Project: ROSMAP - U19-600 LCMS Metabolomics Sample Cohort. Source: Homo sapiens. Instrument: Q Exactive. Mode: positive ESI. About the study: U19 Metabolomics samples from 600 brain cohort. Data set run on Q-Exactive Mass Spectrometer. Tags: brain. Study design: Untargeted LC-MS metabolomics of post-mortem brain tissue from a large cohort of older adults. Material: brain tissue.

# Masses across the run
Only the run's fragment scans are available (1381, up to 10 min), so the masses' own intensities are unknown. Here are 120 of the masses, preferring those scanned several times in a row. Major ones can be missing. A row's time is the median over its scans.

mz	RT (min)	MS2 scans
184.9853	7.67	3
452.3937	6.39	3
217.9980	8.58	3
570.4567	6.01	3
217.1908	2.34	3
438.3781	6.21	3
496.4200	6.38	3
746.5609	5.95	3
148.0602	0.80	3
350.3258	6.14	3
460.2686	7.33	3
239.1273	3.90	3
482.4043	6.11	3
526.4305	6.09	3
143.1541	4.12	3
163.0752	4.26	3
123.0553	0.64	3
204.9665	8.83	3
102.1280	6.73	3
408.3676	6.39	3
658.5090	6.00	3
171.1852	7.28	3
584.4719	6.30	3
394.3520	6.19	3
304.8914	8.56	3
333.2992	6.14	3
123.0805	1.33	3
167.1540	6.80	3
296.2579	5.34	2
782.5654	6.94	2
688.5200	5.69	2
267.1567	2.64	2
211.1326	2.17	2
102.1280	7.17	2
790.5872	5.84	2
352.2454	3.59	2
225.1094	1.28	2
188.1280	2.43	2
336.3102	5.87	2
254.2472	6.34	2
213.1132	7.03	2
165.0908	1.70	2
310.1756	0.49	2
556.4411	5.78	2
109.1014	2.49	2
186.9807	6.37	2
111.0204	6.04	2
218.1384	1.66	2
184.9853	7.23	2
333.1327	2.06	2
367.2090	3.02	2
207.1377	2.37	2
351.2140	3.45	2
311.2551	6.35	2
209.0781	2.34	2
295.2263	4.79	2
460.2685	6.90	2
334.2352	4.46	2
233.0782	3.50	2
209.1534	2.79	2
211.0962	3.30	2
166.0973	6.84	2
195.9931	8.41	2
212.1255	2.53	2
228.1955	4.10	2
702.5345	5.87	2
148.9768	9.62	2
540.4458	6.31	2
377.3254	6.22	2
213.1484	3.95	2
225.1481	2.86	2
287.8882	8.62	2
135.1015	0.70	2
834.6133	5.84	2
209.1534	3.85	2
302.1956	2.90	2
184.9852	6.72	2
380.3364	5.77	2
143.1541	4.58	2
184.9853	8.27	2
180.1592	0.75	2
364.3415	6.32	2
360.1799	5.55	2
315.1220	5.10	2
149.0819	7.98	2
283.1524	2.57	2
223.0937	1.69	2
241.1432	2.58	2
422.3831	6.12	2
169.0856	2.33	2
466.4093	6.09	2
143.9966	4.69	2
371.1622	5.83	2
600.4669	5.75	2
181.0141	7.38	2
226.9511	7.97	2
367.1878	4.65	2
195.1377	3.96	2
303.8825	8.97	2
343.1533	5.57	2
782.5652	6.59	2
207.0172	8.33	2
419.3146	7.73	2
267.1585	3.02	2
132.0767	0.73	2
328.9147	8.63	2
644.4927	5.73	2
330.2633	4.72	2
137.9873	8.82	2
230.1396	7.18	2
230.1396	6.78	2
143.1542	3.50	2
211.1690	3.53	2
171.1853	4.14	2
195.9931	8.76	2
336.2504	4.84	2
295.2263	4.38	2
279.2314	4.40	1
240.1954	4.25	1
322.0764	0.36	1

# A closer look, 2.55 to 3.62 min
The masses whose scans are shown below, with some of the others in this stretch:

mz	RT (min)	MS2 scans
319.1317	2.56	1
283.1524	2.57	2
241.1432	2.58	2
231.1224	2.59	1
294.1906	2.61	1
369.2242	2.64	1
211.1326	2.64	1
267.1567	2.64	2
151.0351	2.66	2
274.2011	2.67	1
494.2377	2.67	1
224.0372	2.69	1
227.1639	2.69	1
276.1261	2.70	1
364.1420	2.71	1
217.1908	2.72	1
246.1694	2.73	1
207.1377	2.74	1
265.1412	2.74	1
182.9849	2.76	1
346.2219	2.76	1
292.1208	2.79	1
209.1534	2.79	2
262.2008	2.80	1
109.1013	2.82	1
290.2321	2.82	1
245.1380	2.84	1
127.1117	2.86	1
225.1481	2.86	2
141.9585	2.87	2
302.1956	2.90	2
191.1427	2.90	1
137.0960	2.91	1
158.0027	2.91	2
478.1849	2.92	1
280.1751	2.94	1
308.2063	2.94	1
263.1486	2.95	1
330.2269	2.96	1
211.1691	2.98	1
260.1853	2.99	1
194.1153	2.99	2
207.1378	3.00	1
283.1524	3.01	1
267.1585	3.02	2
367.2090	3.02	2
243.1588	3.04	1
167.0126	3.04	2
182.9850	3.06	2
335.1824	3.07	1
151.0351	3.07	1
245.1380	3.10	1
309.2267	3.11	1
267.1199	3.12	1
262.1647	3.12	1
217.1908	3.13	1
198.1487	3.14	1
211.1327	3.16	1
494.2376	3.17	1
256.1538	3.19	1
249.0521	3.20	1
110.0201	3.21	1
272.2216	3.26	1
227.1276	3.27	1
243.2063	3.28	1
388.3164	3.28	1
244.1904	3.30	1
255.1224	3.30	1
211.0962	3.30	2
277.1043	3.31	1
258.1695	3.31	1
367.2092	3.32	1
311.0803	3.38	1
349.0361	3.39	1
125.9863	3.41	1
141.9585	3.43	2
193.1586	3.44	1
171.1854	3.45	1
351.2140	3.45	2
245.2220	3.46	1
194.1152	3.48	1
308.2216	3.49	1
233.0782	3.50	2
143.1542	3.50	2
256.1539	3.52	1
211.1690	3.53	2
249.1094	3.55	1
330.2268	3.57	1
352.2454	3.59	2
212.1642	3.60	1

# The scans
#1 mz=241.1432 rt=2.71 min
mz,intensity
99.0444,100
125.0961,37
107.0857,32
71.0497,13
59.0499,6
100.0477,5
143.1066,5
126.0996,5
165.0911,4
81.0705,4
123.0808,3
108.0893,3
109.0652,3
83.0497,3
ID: Ion C13H21O4+, likely [M+H]+ of C13H20O4; structure open. Estimated probability 0.86.
Structure candidates for C13H20O4 [M+H]+, most likely first:
- 6,6-dimethylundecane-2,5,7,10-tetrone, CC(=O)CCC(=O)C(C)(C)C(=O)CCC(C)=O (in silico) (0.13)
- tridecane-2,5,9,12-tetrone, CC(=O)CCC(=O)CCCC(=O)CCC(C)=O (0.08)
- CC12CCC3(OO1)C(C)(C)CCC(=O)C3(C)O2 (0.03)
- something else (0.76)
Peaks:
- 165.0911 = C10H13O2+ (C3H8O2 lost)
- 143.1066 = C8H15O2+ (C5H6O2 lost)
- 125.0961 = C8H13O+
- 107.0857 = C8H11+
- 99.0444 = C5H7O2+
- 81.0705 = C6H9+
- 71.0497 = C4H7O+
- 59.0499 = C3H7O+

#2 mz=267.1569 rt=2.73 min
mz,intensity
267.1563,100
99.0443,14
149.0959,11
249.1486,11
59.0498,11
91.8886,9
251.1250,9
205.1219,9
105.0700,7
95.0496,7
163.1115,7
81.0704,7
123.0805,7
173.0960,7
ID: Best ion formula, uncertain: C13H24NaO4+. This scan alone may not settle the call. Estimated probability 0.72.
Peaks:
- 267.1563 = precursor
- 251.1250 = C12H20NaO4+ (CH4 lost)
- 163.1115 = C11H15O+
- 149.0959 = C10H13O+
- 123.0805 = C8H11O+
- 105.0700 = C8H9+
- 99.0443 = C5H7O2+
- 95.0496 = C6H7O+
- 81.0704 = C6H9+
- 59.0498 = C3H7O+

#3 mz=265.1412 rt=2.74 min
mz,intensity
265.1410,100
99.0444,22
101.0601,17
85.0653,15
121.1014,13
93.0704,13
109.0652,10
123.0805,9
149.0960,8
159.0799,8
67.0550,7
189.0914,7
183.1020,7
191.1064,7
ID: Best ion formula, uncertain: C13H22NaO4+. This ion alone may not settle the call. Estimated probability 0.57.
Peaks:
- 265.1410 = precursor
- 191.1064 = C12H15O2+
- 183.1020 = C10H15O3+ (C3H7NaO lost)
- 159.0799 = C11H11O+
- 149.0960 = C10H13O+
- 123.0805 = C8H11O+
- 121.1014 = C9H13+
- 109.0652 = C7H9O+
- 101.0601 = C5H9O2+
- 99.0444 = C5H7O2+
- 93.0704 = C7H9+
- 85.0653 = C5H9O+
- 67.0550 = C5H7+

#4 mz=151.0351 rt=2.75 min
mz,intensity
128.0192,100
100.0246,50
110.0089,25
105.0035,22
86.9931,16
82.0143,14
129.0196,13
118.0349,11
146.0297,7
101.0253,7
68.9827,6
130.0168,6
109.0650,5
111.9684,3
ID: Likely magnesium adduct ion: MgC5H7N2O2+. Estimated probability 0.79.

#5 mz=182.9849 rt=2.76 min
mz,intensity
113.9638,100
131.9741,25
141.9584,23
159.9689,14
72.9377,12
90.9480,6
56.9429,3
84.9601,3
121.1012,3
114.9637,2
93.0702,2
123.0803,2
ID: Reads as inorganic or metal-containing ion. Estimated probability 0.80.

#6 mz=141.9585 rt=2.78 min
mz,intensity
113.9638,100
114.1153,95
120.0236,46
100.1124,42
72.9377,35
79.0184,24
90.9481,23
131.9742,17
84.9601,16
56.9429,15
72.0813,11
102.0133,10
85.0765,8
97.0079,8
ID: Reads as inorganic or metal-containing ion. Estimated probability 0.80.

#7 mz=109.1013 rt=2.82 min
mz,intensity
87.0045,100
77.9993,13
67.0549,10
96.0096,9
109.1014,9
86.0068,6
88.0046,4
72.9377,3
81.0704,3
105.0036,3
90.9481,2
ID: Composition C8H13+; not identified further. This scan alone may not settle the call. Much of the strong signal is not assigned to this ion.

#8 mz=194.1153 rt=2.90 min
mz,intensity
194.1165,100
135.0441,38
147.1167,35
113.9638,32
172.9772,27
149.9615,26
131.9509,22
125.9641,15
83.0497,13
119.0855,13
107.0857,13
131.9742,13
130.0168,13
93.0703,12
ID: Reads as inorganic or metal-containing ion. This scan alone may not settle the call. Estimated probability 0.78.

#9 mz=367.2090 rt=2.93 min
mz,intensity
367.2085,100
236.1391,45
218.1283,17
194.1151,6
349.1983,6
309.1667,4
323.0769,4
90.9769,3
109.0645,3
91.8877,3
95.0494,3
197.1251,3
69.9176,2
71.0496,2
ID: Tentatively delta14-9-PhytoF, CCC(O)C=CC(O)C1CC(O)C(CCCCCCCC(=O)O)O1 or a related isomer (C18H32O6, [M+Na]+). This scan alone may not settle the call. Estimated probability 0.54.
Structure candidates for C18H32O6 [M+Na]+, most likely first:
- delta14-9-PhytoF, CCC(O)C=CC(O)C1CC(O)C(CCCCCCCC(=O)O)O1 (0.13)
- delta10-13-PhytoF, CCC1OC(C(O)C=CC(O)CCCCCCCC(=O)O)CC1O (0.06)
- delta14-10-PhytoF, CCC(O)C=CC1OC(C(O)CCCCCCCC(=O)O)CC1O (0.06)
- FA 18:2+4O, CCC(O)C1CC(O)C(C=CC(O)CCCCCCCC(=O)O)O1 (0.05)
- CCC(O)C1CC(O)C(CC=CCC(O)CCCCCC(=O)O)O1 (0.04)
- something else (0.66)
Peaks:
- 367.2085 = precursor
- 349.1983 = C18H30NaO5+ (H2O lost)
- 309.1667 = C15H26NaO5+ (C3H6O lost)
- 109.0645 = C7H9O+
- 95.0494 = C6H7O+
- 71.0496 = C4H7O+

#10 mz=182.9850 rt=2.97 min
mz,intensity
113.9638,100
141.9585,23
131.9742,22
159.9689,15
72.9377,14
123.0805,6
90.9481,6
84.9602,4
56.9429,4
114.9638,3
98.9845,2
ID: Reads as inorganic or metal-containing ion. Estimated probability 0.80.

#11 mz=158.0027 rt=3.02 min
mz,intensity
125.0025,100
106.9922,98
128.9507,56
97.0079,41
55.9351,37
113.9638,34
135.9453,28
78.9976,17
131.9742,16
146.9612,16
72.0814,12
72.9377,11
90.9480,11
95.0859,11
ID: Likely iron adduct ion: FeC5H10O2+. This scan alone may not settle the call. Estimated probability 0.95.

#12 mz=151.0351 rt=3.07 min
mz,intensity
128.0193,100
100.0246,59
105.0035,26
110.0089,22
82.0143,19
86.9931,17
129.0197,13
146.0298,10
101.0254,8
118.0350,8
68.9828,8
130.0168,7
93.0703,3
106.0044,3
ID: Likely magnesium adduct ion: MgC5H7N2O2+. Estimated probability 0.79.

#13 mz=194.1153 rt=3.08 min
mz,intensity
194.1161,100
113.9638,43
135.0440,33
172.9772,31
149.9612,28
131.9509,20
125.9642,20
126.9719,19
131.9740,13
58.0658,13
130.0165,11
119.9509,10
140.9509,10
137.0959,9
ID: Reads as inorganic or metal-containing ion. This scan alone may not settle the call. Estimated probability 0.78.

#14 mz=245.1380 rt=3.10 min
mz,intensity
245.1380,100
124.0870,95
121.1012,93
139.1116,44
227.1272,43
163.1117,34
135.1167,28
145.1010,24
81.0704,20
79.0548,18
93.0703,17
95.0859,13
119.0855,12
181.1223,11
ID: Ion C12H21O5+, likely [M+H]+ of C12H20O5; structure open. Estimated probability 0.91.
Structure candidates for C12H20O5 [M+H]+, most likely first:
- Pandangolide 1a, CC1CCCCCC(O)C(=O)C(O)CC(=O)O1 (0.09)
- 6-[5-(carboxymethyl)oxolan-2-yl]hexanoic acid, O=C(O)CCCCCC1CCC(CC(=O)O)O1 (0.05)
- O=C(O)CCCCCCCC1OC(=O)CC1O (0.03)
- something else (0.83)
Peaks:
- 245.1380 = precursor
- 227.1272 = C12H19O4+ (H2O lost)
- 181.1223 = C11H17O2+ (CH2O2 + H2O lost)
- 163.1117 = C11H15O+
- 145.1010 = C11H13+
- 139.1116 = C9H15O+
- 135.1167 = C10H15+
- 121.1012 = C9H13+
- 119.0855 = C9H11+
- 95.0859 = C7H11+
- 93.0703 = C7H9+
- 81.0704 = C6H9+
- 79.0548 = C6H7+

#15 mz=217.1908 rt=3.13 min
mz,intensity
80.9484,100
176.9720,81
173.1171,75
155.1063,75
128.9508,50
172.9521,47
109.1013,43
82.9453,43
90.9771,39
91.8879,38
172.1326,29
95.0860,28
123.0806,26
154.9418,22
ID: Composition C11H25N2O2+; not identified further. This ion alone may not settle the call. Much of the strong signal is not assigned to this ion.

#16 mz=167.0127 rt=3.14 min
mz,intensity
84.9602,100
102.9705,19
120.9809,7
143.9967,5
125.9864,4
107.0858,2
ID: Reads as inorganic or metal-containing ion. Estimated probability 0.80.

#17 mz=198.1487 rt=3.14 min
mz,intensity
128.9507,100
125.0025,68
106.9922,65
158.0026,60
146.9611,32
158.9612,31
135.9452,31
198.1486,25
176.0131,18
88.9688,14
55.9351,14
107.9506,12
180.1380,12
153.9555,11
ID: Best ion formula, uncertain: C11H20NO2+. This scan alone may not settle the call. Much of the strong signal is not assigned to this ion.

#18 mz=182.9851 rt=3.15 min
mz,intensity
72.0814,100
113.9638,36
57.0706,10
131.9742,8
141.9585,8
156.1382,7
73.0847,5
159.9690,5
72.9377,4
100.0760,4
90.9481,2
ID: Likely iron adduct ion: FeC5H7N2O2+. Estimated probability 0.82.

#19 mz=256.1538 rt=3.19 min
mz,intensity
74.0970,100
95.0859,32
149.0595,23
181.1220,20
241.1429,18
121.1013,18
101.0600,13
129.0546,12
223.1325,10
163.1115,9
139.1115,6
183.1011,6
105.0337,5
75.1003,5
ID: Best ion formula, uncertain: C13H22NO4+. Estimated probability 0.84. Likely class: Benzene and substituted derivatives.
Peaks:
- 183.1011 = C10H15O3+ (C3H7NO lost)
- 181.1220 = C11H17O2+ (C2H5NO2 lost)
- 163.1115 = C11H15O+ (C2H7NO3 lost)
- 139.1115 = C9H15O+
- 129.0546 = C6H9O3+
- 121.1013 = C9H13+
- 105.0337 = C7H5O+
- 101.0600 = C5H9O2+
- 95.0859 = C7H11+

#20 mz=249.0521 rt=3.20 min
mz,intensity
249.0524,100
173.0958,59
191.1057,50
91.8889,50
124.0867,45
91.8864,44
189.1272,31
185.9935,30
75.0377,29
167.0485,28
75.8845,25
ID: Best ion formula, uncertain: C14H10NaO3+. This scan alone may not settle the call. Much of the strong signal is not assigned to this ion.

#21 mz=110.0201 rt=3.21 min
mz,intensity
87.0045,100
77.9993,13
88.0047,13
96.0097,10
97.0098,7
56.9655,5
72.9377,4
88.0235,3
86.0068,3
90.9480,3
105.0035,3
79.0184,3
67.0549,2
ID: Reads as inorganic or metal-containing ion. This scan alone may not settle the call. Estimated probability 0.89.

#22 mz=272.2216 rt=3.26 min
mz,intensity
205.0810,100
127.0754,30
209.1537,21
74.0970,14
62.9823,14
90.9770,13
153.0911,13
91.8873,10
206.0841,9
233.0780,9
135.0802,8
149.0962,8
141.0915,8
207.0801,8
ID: Best ion formula, uncertain: C15H30NO3+. Much of the strong signal is not assigned to this ion.

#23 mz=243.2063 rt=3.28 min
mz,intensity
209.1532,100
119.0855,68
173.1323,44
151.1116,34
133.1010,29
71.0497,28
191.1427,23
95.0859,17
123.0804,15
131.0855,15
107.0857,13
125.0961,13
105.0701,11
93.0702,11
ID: Best ion formula, uncertain: C13H27N2O2+. This spectrum alone may not be enough to confirm it. Estimated probability 0.80.
Peaks:
- 151.1116 = C10H15O+
- 133.1010 = C10H13+
- 131.0855 = C10H11+
- 125.0961 = C8H13O+
- 123.0804 = C8H11O+
- 119.0855 = C9H11+
- 107.0857 = C8H11+
- 105.0701 = C8H9+
- 95.0859 = C7H11+
- 93.0702 = C7H9+
- 71.0497 = C4H7O+

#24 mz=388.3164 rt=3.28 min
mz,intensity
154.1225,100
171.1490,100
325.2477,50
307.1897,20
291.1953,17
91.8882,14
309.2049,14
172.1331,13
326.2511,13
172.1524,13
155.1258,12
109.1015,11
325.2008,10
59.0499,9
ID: Small ions: 172.1331 C9H18NO2+, 171.1490 C9H19N2O+, 154.1225 C9H16NO+, 109.1015 C8H13+.

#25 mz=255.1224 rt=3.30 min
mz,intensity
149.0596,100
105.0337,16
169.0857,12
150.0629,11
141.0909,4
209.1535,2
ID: [M+H]+ of C13H18O5, probably 2-[2-(2-hydroxyethoxy)ethoxy]ethyl benzoate, O=C(OCCOCCOCCO)c1ccccc1. Estimated probability 0.78. Likely class: Benzene and substituted derivatives.
Structure candidates for C13H18O5 [M+H]+, most likely first:
- 2-[2-(2-hydroxyethoxy)ethoxy]ethyl benzoate, O=C(OCCOCCOCCO)c1ccccc1 (0.78)
- something else (0.22)
Peaks:
- 169.0857 = C9H13O3+ (C4H6O2 lost)
- 149.0596 = C9H9O2+ (piece *CCOC(=O)c1ccccc1)
- 105.0337 = C7H5O+ benzoyl

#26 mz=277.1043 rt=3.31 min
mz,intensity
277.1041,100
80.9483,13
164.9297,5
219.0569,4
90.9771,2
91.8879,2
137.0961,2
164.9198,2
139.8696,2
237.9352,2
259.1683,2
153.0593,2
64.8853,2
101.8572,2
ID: Comes out with scan 25, and the two masses fit one molecule, C13H18O5, as [M+H]+ there and [M+Na]+ here. So this ion is probably C13H18NaO5+.

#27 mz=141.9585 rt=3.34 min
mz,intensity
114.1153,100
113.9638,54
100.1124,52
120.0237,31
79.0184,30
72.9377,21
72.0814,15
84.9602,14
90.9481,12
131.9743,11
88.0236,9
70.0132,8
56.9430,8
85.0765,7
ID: Likely iron adduct ion: FeC3H4NO2+. Estimated probability 0.97.

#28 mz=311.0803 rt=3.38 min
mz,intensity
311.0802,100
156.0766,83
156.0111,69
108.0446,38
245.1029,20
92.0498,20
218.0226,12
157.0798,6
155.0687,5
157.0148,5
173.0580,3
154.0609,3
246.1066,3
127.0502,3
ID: Neutral formula C12H14N4O4S ([M+H]+); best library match Sulfadimethoxine, SMILES c1cc(S(=O)(=O)Nc2cc(OC)nc(OC)n2)ccc1N. Alternative with the same formula: Sulfadoxine (COc1ncnc(NS(=O)(=O)c2ccc(N)cc2)c1OC). (Benzenoids > Benzene and substituted derivatives).
Peaks:
- 311.0802 = precursor
- 245.1029 = C12H13N4O2+ (H2O2S lost)
- 218.0226 = C6H8N3O4S+ (C6H7N lost)
- 156.0766 = C6H10N3O2+
- 156.0111 = C6H6NO2S+
- 154.0609 = C6H8N3O2+
- 127.0502 = C5H7N2O2+
- 108.0446 = C6H6NO+
- 92.0498 = C6H6N+

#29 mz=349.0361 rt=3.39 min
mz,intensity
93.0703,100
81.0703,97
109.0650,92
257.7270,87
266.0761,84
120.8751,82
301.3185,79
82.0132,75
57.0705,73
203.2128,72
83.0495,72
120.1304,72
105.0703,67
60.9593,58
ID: Appears at about the same time as scan 28, and the two masses fit one molecule, C12H14N4O4S, as [M+H]+ there and [M+K]+ here. [M+K]+ of C12H14N4O4S, probably Sulfadimethoxine, COc1cc(NS(=O)(=O)c2ccc(N)cc2)nc(OC)n1. Estimated probability 0.73. Likely class: Benzene and substituted derivatives. This ion alone may not settle the call.
Peaks:
- 109.0650 = C7H9O+
- 105.0703 = C8H9+
- 93.0703 = C7H9+
- 83.0495 = C5H7O+
- 81.0703 = C6H9+
- 57.0705 = C4H9+

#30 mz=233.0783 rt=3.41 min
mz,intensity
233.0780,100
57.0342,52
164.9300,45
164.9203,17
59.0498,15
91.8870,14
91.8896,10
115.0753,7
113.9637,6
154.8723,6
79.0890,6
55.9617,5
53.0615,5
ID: Composition C11H14NaO4+; not identified further. This scan alone may not settle the call.

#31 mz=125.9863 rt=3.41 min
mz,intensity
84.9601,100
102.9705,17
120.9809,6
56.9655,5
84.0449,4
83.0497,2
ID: Likely calcium adduct ion: CaC3H4NO2+. Estimated probability 0.65.

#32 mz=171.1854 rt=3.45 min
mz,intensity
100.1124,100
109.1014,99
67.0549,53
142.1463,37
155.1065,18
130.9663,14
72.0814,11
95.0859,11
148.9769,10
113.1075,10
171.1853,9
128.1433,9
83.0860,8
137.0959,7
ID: Ion C10H23N2+, likely [M+H]+ of C10H22N2; structure open. Estimated probability 0.84.
Peaks:
- 171.1853 = precursor
- 128.1433 = C8H18N+ (C2H5N lost)
- 113.1075 = C6H13N2+ (C4H10 lost)
- 100.1124 = C6H14N+ (C4H9N lost)
- 83.0860 = C6H11+ (C4H12N2 lost)
- 72.0814 = C4H10N+ (C6H13N lost)
- 67.0549 = C5H7+

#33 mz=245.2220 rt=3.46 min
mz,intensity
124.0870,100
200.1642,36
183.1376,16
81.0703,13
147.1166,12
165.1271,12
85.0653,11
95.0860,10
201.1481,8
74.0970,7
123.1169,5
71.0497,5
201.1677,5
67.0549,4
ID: Losses from the precursor: C2H7N to 200.1642. Small ions: 123.1169 C9H15+, 85.0653 C5H9O+.

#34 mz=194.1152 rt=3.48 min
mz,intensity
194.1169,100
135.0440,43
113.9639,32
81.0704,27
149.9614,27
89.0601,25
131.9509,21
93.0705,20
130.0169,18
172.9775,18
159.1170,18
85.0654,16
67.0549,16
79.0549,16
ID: Small ions: 89.0601 C4H9O2+.

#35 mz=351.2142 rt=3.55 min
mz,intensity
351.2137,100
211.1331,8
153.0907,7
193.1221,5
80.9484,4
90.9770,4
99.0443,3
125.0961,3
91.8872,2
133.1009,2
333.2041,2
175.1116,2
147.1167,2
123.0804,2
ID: Best ion formula, uncertain: C18H32NaO5+. This ion alone may not settle the call. Estimated probability 0.78.
Peaks:
- 351.2137 = precursor
- 333.2041 = C18H30NaO4+ (H2O lost)
- 211.1331 = C12H19O3+
- 193.1221 = C12H17O2+
- 175.1116 = C12H15O+
- 153.0907 = C9H13O2+
- 147.1167 = C11H15+
- 133.1009 = C10H13+
- 125.0961 = C8H13O+
- 123.0804 = C8H11O+
- 99.0443 = C5H7O2+

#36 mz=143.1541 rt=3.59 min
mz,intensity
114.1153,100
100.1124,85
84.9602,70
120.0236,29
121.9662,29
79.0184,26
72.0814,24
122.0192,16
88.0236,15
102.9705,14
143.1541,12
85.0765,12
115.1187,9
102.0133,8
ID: Ion C8H19N2+, likely [M+H]+ of C8H18N2; structure open. Estimated probability 0.73.
Peaks:
- 143.1541 = precursor
- 100.1124 = C6H14N+ (C2H5N lost)
- 85.0765 = C4H9N2+ (C4H10 lost)
- 72.0814 = C4H10N+ (C4H9N lost)

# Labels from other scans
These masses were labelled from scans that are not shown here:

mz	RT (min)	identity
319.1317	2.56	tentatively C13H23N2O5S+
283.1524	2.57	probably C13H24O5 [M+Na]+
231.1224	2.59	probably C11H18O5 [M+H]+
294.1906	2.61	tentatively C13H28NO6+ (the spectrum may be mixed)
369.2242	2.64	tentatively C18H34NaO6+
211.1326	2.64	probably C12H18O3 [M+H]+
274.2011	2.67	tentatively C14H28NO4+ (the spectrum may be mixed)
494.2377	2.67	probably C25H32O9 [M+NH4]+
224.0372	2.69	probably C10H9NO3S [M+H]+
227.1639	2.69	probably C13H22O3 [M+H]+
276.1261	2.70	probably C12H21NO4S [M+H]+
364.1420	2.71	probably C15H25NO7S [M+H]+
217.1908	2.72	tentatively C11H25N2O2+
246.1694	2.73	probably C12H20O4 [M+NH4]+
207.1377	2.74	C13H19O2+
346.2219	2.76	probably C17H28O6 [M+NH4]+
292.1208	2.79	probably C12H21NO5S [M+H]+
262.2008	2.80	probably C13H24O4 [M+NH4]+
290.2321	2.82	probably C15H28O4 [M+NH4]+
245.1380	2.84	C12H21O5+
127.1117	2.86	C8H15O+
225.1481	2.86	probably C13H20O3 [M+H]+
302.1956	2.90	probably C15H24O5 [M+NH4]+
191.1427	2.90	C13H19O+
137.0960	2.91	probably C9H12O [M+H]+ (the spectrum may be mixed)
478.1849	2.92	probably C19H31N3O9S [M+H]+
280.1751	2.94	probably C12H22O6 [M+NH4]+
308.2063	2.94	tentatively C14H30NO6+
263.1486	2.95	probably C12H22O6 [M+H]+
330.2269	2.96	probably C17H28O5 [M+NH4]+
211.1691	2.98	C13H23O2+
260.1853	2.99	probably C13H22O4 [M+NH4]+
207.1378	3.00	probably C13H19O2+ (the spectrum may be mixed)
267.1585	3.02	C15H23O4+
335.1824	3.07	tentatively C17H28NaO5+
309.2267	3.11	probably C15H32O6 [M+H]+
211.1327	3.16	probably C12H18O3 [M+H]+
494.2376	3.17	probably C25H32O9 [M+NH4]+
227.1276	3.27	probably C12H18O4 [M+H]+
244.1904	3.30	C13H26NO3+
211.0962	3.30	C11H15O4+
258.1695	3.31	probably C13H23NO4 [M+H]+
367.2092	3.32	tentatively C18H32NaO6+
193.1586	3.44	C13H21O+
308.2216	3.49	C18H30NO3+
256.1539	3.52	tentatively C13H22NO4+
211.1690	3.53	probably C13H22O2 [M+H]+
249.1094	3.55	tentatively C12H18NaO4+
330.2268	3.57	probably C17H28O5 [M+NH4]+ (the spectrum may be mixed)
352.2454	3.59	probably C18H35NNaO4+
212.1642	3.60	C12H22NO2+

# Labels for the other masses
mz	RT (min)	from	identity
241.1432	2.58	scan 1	probably C13H20O4 [M+H]+
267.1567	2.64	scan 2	tentatively C13H24NaO4+
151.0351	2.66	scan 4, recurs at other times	probably a magnesium adduct ion (perhaps background, or a peak's tail)
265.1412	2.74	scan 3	tentatively C13H22NaO4+
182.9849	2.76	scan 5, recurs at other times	probably an inorganic or metal-containing ion (perhaps background, or a peak's tail)
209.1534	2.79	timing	probably [M+H-2H2O]+ of the molecule that gives 262.2008 (C13H24O4)
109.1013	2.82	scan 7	probably C8H13+ (the spectrum may be mixed)
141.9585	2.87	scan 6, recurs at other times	probably an inorganic or metal-containing ion (perhaps background, or a peak's tail)
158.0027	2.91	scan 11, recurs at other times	probably an iron adduct ion (perhaps background, or a peak's tail)
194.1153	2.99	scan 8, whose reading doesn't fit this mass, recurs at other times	unknown (perhaps background, or a peak's tail)
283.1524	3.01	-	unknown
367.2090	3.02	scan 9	tentatively delta14-9-PhytoF or an isomer, C18H32O6 [M+Na]+
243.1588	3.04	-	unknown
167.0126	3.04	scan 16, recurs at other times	probably an inorganic or metal-containing ion (perhaps background, or a peak's tail)
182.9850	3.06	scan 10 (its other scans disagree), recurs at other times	probably an inorganic or metal-containing ion (perhaps background, or a peak's tail)
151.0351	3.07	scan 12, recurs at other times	probably a magnesium adduct ion (perhaps background, or a peak's tail)
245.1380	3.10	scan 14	probably C12H20O5 [M+H]+
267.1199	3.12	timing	probably [M+Na]+ of the molecule that gives 245.1380 (C12H20O5)
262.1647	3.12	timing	probably [M+NH4]+ of the molecule that gives 245.1380 (C12H20O5)
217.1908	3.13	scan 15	probably C11H25N2O2+ (the spectrum may be mixed)
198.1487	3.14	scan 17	tentatively C11H20NO2+ (the spectrum may be mixed)
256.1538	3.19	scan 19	tentatively C13H22NO4+
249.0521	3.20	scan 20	tentatively C14H10NaO3+ (the spectrum may be mixed)
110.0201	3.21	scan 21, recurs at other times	probably an inorganic or metal-containing ion (perhaps background, or a peak's tail)
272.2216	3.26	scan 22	tentatively C15H30NO3+ (the spectrum may be mixed)
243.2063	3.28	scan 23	tentatively C13H27N2O2+
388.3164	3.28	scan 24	unknown
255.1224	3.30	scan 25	likely 2-[2-(2-hydroxyethoxy)ethoxy]ethyl benzoate, C13H18O5 [M+H]+, usually a lab contaminant
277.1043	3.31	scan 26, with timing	probably [M+Na]+ of the molecule that gives 255.1224 (likely 2-[2-(2-hydroxyethoxy)ethoxy]ethyl benzoate), usually a lab contaminant
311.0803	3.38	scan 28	putatively Sulfadimethoxine or an isomer, C12H14N4O4S [M+H]+, often an added standard
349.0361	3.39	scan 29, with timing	probably [M+K]+ of the molecule that gives 311.0803 (putatively Sulfadimethoxine or an isomer), often an added standard
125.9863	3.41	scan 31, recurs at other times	probably a calcium adduct ion (perhaps background, or a peak's tail)
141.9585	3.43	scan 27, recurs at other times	probably an iron adduct ion (perhaps background, or a peak's tail)
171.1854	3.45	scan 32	probably C10H22N2 [M+H]+
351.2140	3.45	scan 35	tentatively C18H32NaO5+
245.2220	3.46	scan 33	unknown
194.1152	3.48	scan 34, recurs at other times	unknown (perhaps background, or a peak's tail)
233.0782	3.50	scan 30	probably C11H14NaO4+
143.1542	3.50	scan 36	probably C8H18N2 [M+H]+

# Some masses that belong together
- At 2.80 min, 2 masses probably come from one molecule, C13H24O4: 262.2008 [M+NH4]+ and 209.1534 [M+H-2H2O]+.
- At 3.10 min, 3 masses probably come from one molecule, C12H20O5: 245.1380 [M+H]+, 267.1199 [M+Na]+ and 262.1647 [M+NH4]+.
- At 3.30 min, 2 masses probably come from one molecule, likely 2-[2-(2-hydroxyethoxy)ethoxy]ethyl benzoate (C13H18O5), usually a lab contaminant: 255.1224 [M+H]+ and 277.1043 [M+Na]+.
- At 3.38 min, 2 masses probably come from one molecule, putatively Sulfadimethoxine or an isomer (C12H14N4O4S), often an added standard: 311.0803 [M+H]+ and 349.0361 [M+K]+.